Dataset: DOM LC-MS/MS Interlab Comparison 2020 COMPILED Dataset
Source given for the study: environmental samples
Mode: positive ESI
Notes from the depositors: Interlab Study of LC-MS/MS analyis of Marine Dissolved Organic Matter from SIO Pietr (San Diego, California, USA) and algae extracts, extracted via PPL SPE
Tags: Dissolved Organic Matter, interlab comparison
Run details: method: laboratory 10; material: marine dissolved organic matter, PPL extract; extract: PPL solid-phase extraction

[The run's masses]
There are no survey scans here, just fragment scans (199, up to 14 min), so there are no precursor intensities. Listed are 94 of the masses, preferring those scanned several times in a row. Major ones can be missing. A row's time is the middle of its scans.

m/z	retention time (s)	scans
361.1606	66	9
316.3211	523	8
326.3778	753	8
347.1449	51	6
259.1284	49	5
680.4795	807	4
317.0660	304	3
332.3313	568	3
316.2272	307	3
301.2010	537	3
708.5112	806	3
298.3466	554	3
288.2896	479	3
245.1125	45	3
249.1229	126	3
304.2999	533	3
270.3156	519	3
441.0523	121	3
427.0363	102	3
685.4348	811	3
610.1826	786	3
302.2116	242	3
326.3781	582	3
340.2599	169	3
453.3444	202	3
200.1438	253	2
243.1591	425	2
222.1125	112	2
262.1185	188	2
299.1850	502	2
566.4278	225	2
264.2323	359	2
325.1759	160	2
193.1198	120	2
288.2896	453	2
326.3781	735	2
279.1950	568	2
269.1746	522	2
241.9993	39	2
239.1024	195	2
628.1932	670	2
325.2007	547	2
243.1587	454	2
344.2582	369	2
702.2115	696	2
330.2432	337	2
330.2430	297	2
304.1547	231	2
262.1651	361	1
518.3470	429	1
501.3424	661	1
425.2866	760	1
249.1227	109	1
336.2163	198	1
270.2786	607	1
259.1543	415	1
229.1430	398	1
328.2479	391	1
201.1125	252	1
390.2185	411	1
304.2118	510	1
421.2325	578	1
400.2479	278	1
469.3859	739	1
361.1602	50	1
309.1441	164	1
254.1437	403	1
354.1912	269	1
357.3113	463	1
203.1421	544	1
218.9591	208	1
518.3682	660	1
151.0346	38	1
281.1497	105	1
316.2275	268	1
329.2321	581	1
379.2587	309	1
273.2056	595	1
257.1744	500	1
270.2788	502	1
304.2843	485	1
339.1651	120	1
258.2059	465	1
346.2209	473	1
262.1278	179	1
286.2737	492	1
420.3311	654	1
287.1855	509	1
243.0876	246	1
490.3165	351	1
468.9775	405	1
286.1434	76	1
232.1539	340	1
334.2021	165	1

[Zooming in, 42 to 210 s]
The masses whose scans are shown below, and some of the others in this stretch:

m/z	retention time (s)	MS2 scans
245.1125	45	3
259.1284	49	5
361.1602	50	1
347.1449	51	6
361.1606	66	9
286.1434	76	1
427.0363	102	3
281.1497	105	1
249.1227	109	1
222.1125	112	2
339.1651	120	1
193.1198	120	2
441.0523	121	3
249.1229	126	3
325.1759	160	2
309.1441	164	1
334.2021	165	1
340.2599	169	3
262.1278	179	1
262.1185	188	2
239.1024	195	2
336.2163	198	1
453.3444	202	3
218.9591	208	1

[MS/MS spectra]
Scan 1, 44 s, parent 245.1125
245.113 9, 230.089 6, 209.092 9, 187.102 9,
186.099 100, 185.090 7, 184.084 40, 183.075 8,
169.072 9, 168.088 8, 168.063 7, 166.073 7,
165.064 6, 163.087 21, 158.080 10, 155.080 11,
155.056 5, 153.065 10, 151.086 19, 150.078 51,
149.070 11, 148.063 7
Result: [M+H]+ of C10H16N2O5, probably Palythine, COC1=C(NCC(=O)O)CC(O)(CO)CC1=N. A better scan would help confirm this.
Fragment ions:
m/z 245.113 C10H17N2O5+ (precursor)
m/z 209.092 C10H13N2O3+ (2 H2O lost)
m/z 184.084 C8H12N2O3+•
m/z 163.087 C9H11N2O+
m/z 151.086 C8H11N2O+ (C2H6O4 lost)
m/z 150.078 C8H10N2O+•
Candidates for C10H16N2O5 [M+H]+, with the chance of each:
Palythine, COC1=C(NCC(=O)O)CC(O)(CO)CC1=N (0.71)
other (0.29)

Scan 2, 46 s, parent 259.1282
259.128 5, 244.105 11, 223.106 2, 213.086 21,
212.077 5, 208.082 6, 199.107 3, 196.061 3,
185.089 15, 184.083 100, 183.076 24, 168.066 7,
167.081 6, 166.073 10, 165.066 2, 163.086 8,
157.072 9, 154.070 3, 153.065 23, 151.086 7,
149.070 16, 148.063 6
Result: C11H19N2O5+; most likely C11H18N2O5 as [M+H]+. No structure assigned.

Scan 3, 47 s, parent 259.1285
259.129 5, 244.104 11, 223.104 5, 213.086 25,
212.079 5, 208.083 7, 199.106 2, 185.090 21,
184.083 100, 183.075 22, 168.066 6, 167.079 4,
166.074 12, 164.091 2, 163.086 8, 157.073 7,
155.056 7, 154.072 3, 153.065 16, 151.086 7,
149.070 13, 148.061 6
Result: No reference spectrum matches. Formula: undetermined. Precursor loses C2H6O to 213.086. Low-mass fragments fit 168.066 C8H10NO3+.

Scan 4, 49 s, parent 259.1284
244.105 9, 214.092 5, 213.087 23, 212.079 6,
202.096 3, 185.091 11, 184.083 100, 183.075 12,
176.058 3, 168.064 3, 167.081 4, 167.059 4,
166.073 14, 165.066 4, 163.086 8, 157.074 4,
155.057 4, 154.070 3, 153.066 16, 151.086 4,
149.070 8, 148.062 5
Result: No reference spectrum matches. Formula: undetermined. Precursor loses C2H6O to 213.087. Low-mass fragments fit 153.066 C7H9N2O2+.

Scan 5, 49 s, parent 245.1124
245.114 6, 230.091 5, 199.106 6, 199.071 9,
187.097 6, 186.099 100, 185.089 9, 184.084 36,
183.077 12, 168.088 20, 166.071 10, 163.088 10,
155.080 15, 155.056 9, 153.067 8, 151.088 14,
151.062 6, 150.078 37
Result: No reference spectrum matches. Formula: undetermined. Low-mass fragments fit 168.088 C6H10N5O+, 151.062 C6H7N4O+.

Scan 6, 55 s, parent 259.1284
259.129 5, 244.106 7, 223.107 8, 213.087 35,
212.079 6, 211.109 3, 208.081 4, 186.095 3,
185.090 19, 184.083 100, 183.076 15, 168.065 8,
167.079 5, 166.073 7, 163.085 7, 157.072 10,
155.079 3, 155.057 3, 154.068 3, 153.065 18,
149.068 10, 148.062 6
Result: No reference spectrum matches. Formula: undetermined. Precursor loses C2H6O to 213.087. Low-mass fragments fit 148.062 C6H6N5+.

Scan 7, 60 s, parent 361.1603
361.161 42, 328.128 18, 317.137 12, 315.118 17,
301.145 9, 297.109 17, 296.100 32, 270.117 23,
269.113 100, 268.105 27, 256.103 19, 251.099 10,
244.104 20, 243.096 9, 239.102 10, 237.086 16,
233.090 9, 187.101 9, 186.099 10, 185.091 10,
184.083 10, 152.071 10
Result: C15H25N2O8+; most likely C15H24N2O8 as [M+H]+. No structure assigned. Likely class: Carboxylic acids and derivatives. A better scan would help confirm this.
Fragment ions:
m/z 361.161 C15H25N2O8+ (precursor)
m/z 315.118 C13H19N2O7+ (C2H6O lost)
m/z 297.109 C13H17N2O6+
m/z 296.100 C13H16N2O6+•
m/z 269.113 C12H17N2O5+ (C3H8O3 lost)
m/z 268.105 C12H16N2O5+•
m/z 256.103 C8H18NO8+
m/z 239.102 C11H15N2O4+
m/z 185.091 C8H13N2O3+
m/z 184.083 C5H14NO6+
m/z 152.071 C8H10NO2+

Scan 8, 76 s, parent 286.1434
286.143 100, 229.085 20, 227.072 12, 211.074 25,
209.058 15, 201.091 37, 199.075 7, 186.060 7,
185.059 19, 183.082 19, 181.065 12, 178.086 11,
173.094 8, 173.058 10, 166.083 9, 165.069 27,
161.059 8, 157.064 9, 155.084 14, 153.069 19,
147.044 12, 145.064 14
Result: C17H20NO3+; most likely C17H19NO3 as [M+H]+. No structure assigned.

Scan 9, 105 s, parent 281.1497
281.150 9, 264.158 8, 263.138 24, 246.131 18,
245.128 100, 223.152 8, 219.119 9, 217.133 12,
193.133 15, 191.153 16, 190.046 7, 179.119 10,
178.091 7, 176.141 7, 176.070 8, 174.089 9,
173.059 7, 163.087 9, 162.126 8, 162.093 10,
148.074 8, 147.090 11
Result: C14H21N2O4+; most likely C14H20N2O4 as [M+H]+. No structure assigned.
Fragment ions:
m/z 281.150 C14H21N2O4+ (precursor)
m/z 245.128 C14H17N2O2+ (2 H2O lost)
m/z 217.133 C13H17N2O+ (CH2O2 + H2O lost)
m/z 193.133 C11H17N2O+ (C3H4O3 lost)
m/z 176.070 C10H10NO2+
m/z 173.059 C11H9O2+
m/z 163.087 C9H11N2O+

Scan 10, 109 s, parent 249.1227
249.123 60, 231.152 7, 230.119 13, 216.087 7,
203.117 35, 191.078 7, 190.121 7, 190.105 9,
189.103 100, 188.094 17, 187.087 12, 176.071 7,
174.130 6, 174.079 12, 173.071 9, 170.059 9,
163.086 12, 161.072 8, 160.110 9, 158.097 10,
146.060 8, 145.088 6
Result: C13H17N2O3+; most likely C13H16N2O3 as [M+H]+. No structure assigned. A better scan would help confirm this.
Fragment ions:
m/z 249.123 C13H17N2O3+ (precursor)
m/z 189.103 C11H13N2O+ (C2H4O2 lost)
m/z 188.094 C11H12N2O+•
m/z 187.087 C11H11N2O+ (C2H6O2 lost)
m/z 176.071 C10H10NO2+ (C3H7NO lost)
m/z 174.079 C10H10N2O+•
m/z 173.071 C10H9N2O+ (C3H8O2 lost)
m/z 163.086 C9H11N2O+ (C4H6O2 lost)
m/z 161.072 C9H9N2O+ (C4H8O2 lost)
m/z 158.097 C11H12N+ (C2H5NO3 lost)
m/z 146.060 C9H8NO+

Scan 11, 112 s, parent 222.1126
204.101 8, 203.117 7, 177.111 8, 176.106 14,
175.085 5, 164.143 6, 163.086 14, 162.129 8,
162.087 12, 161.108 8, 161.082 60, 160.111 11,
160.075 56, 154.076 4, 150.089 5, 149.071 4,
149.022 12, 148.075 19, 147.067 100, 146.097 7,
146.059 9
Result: Tentative composition C12H16NO3+. This spectrum alone may not be enough to confirm it.
Fragment ions:
m/z 160.111 C11H14N+ (CH2O3 lost)
m/z 160.075 C10H10NO+ (C2H6O2 lost)
m/z 147.067 C9H9NO+•
m/z 146.097 C10H12N+ (C2H4O3 lost)
m/z 146.059 C9H8NO+ (C3H8O2 lost)

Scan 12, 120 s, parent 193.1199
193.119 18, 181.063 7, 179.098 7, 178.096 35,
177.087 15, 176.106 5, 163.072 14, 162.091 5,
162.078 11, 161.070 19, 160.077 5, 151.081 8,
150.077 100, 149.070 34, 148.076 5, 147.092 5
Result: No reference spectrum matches. Formula: undetermined. Precursor loses CH5N to 162.078. Low-mass fragments fit 162.078 C7H8N5+, 147.092 C9H11N2+.

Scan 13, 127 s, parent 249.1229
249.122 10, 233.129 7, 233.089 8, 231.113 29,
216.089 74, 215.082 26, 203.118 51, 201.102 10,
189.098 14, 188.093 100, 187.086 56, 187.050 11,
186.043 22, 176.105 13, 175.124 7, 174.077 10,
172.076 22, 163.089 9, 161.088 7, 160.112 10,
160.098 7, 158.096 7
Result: C13H17N2O3+; most likely C13H16N2O3 as [M+H]+. No structure assigned.
Fragment ions:
m/z 249.122 C13H17N2O3+ (precursor)
m/z 231.113 C13H15N2O2+ (H2O lost)
m/z 216.089 C12H12N2O2+•
m/z 215.082 C12H11N2O2+
m/z 203.118 C12H15N2O+ (CH2O2 lost)
m/z 201.102 C12H13N2O+ (CH4O2 lost)
m/z 187.086 C11H11N2O+ (C2H6O2 lost)
m/z 187.050 C10H7N2O2+
m/z 172.076 C11H10NO+ (C2H7NO2 lost)
m/z 160.112 C11H14N+ (C2H3NO3 lost)
m/z 158.096 C11H12N+ (C2H5NO3 lost)
Candidates for C13H16N2O3 [M+H]+, with the chance of each:
Cc1c(CO)c2c(n1C)C(=O)C=C(N(C)C)C2=O (0.18)
other (0.82)

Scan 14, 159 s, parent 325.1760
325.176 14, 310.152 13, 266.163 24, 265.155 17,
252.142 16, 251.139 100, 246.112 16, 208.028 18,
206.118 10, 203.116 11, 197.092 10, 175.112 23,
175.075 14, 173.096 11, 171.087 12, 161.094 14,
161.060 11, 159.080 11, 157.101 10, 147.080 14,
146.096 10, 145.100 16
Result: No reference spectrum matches. Candidate ion formulas, none certain: C16H25N2O5+ 0.21. Precursor loses C2H4O2 to 265.155. Low-mass fragments fit 157.101 C12H13+, 146.096 C10H12N+.

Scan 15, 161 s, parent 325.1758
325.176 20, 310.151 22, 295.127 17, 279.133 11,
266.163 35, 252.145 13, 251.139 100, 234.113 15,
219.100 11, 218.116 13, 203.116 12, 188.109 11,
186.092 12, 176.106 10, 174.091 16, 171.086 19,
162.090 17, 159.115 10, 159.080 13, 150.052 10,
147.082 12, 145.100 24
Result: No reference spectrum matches. Formula: undetermined. Precursor loses C2H6O to 279.133, C3H9NO2 to 234.113.

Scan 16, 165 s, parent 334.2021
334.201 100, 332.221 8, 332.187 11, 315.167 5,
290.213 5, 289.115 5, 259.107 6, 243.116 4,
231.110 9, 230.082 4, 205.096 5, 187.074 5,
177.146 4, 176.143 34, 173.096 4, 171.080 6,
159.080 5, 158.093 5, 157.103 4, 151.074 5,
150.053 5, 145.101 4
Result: Tentative composition C19H28NO4+. A better scan would help confirm this.

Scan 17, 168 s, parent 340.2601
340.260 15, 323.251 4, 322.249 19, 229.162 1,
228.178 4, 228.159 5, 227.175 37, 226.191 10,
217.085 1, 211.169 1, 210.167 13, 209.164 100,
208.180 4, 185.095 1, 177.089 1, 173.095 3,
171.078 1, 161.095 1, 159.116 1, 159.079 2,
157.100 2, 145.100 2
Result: Tentatively O=C1CCCCCNC(=O)CCCCCNC(=O)CCCCCN1 (C18H33N3O3, [M+H]+).
Fragment ions:
m/z 340.260 C18H34N3O3+ (precursor)
m/z 322.249 C18H32N3O2+ (H2O lost)
m/z 227.175 C12H23N2O2+
m/z 226.191 C12H24N3O+
m/z 209.164 C12H21N2O+
m/z 208.180 C12H22N3+
Candidates for C18H33N3O3 [M+H]+, with the chance of each:
O=C1CCCCCNC(=O)CCCCCNC(=O)CCCCCN1 (0.63)
other (0.37)

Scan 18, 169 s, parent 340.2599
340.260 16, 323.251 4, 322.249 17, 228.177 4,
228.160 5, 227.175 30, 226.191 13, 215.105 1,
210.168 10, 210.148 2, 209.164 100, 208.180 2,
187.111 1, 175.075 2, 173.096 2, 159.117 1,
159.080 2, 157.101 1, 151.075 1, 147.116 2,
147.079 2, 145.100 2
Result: Tentatively O=C1CCCCCNC(=O)CCCCCNC(=O)CCCCCN1 (C18H33N3O3, [M+H]+).
Fragment ions:
m/z 340.260 C18H34N3O3+ (precursor)
m/z 322.249 C18H32N3O2+ (H2O lost)
m/z 228.160 C12H22NO3+
m/z 227.175 C12H23N2O2+
m/z 226.191 C12H24N3O+
m/z 209.164 C12H21N2O+
Candidates for C18H33N3O3 [M+H]+, with the chance of each:
O=C1CCCCCNC(=O)CCCCCNC(=O)CCCCCN1 (0.63)
other (0.37)

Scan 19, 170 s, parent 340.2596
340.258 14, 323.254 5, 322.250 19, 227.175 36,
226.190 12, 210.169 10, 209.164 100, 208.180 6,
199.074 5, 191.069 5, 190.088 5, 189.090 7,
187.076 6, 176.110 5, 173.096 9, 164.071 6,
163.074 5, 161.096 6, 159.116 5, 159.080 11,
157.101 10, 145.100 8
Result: Tentatively O=C1CCCCCNC(=O)CCCCCNC(=O)CCCCCN1 (C18H33N3O3, [M+H]+).
Fragment ions:
m/z 340.258 C18H34N3O3+ (precursor)
m/z 322.250 C18H32N3O2+ (H2O lost)
m/z 227.175 C12H23N2O2+
m/z 209.164 C12H21N2O+
m/z 187.076 C12H11O2+
m/z 173.096 C12H13O+
m/z 164.071 C9H10NO2+
m/z 161.096 C11H13O+
m/z 159.080 C11H11O+
m/z 157.101 C12H13+
Candidates for C18H33N3O3 [M+H]+, with the chance of each:
O=C1CCCCCNC(=O)CCCCCNC(=O)CCCCCN1 (0.59)
other (0.41)

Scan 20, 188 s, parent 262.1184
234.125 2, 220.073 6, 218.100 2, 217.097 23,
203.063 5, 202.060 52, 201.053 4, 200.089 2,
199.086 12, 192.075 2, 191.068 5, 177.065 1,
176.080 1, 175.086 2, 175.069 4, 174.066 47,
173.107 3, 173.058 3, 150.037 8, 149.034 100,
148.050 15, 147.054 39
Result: Tentatively Imazapyr, CC(C)C1(C)NC(c2ncccc2C(=O)O)=NC1=O (C13H15N3O3, [M+H]+).
Fragment ions:
m/z 220.073 C10H10N3O3+ (C3H6 lost)
m/z 217.097 C12H13N2O2+ (CH3NO lost)
m/z 199.086 C12H11N2O+ (CH5NO2 lost)
m/z 174.066 C9H8N3O+ (C4H8O2 lost)
m/z 149.034 C7H5N2O2+
m/z 148.050 C7H6N3O+
m/z 147.054 C8H7N2O+
Candidates for C13H15N3O3 [M+H]+, with the chance of each:
Imazapyr, CC(C)C1(C)NC(c2ncccc2C(=O)O)=NC1=O (0.58)
CC(C)C1(C)C(=O)NC2(O)c3ncccc3C(=O)N21 (0.13)
other (0.29)

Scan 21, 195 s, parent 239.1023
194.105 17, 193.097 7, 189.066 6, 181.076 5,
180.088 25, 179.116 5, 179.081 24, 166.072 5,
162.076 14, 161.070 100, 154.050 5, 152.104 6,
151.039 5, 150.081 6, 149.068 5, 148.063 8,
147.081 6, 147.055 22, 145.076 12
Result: C11H15N2O4+; most likely C11H14N2O4 as [M+H]+. No structure assigned.
Fragment ions:
m/z 194.105 C10H14N2O2+•
m/z 193.097 C10H13N2O2+ (CH2O2 lost)
m/z 189.066 C10H9N2O2+
m/z 179.081 C9H11N2O2+ (C2H4O2 lost)
m/z 161.070 C9H9N2O+ (C2H6O3 lost)
m/z 154.050 C7H8NO3+ (C4H7NO lost)
m/z 151.039 C8H7O3+ (C3H8N2O lost)
m/z 147.081 C10H11O+ (CH4N2O3 lost)
m/z 147.055 C8H7N2O+ (C3H8O3 lost)
m/z 145.076 C9H9N2+ (C2H6O4 lost)

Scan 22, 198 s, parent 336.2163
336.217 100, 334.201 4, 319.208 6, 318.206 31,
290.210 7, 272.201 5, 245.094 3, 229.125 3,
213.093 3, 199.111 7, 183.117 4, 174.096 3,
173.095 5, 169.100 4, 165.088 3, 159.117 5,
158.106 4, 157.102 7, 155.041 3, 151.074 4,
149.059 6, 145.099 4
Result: Tentative composition C19H30NO4+.
Fragment ions:
m/z 336.217 C19H30NO4+ (precursor)
m/z 318.206 C19H28NO3+ (H2O lost)
m/z 290.210 C18H28NO2+ (CH2O2 lost)
m/z 272.201 C18H26NO+ (CH2O2 + H2O lost)
m/z 183.117 C14H15+
m/z 173.095 C12H13O+
m/z 169.100 C13H13+
m/z 159.117 C12H15+
m/z 149.059 C9H9O2+

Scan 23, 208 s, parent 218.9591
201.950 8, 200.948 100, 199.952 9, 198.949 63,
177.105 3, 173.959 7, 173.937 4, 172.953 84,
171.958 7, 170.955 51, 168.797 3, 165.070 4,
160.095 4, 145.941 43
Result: Likely inorganic or metal-containing ion.

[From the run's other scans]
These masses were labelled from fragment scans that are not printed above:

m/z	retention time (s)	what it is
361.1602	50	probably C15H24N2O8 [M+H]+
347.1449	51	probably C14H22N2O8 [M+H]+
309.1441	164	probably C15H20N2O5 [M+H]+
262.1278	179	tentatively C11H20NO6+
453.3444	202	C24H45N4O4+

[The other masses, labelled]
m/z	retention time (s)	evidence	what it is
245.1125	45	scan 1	likely Palythine, C10H16N2O5 [M+H]+
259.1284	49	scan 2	probably C11H18N2O5 [M+H]+
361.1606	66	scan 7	probably C15H24N2O8 [M+H]+
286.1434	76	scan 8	probably C17H19NO3 [M+H]+
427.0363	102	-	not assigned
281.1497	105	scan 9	probably C14H20N2O4 [M+H]+
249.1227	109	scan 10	probably C13H16N2O3 [M+H]+
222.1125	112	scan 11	tentatively C12H16NO3+
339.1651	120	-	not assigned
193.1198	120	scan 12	not assigned
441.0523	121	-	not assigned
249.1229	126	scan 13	probably C13H16N2O3 [M+H]+
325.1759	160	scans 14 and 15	not assigned
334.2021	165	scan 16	tentatively C19H28NO4+
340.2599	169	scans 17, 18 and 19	tentatively O=C1CCCCCNC(=O)CCCCCNC(=O)CCCCCN1, C18H33N3O3 [M+H]+, usually a lab contaminant
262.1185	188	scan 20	tentatively Imazapyr, C13H15N3O3 [M+H]+
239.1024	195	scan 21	probably C11H14N2O4 [M+H]+
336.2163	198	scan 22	tentatively C19H30NO4+
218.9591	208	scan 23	probably an inorganic or metal-containing ion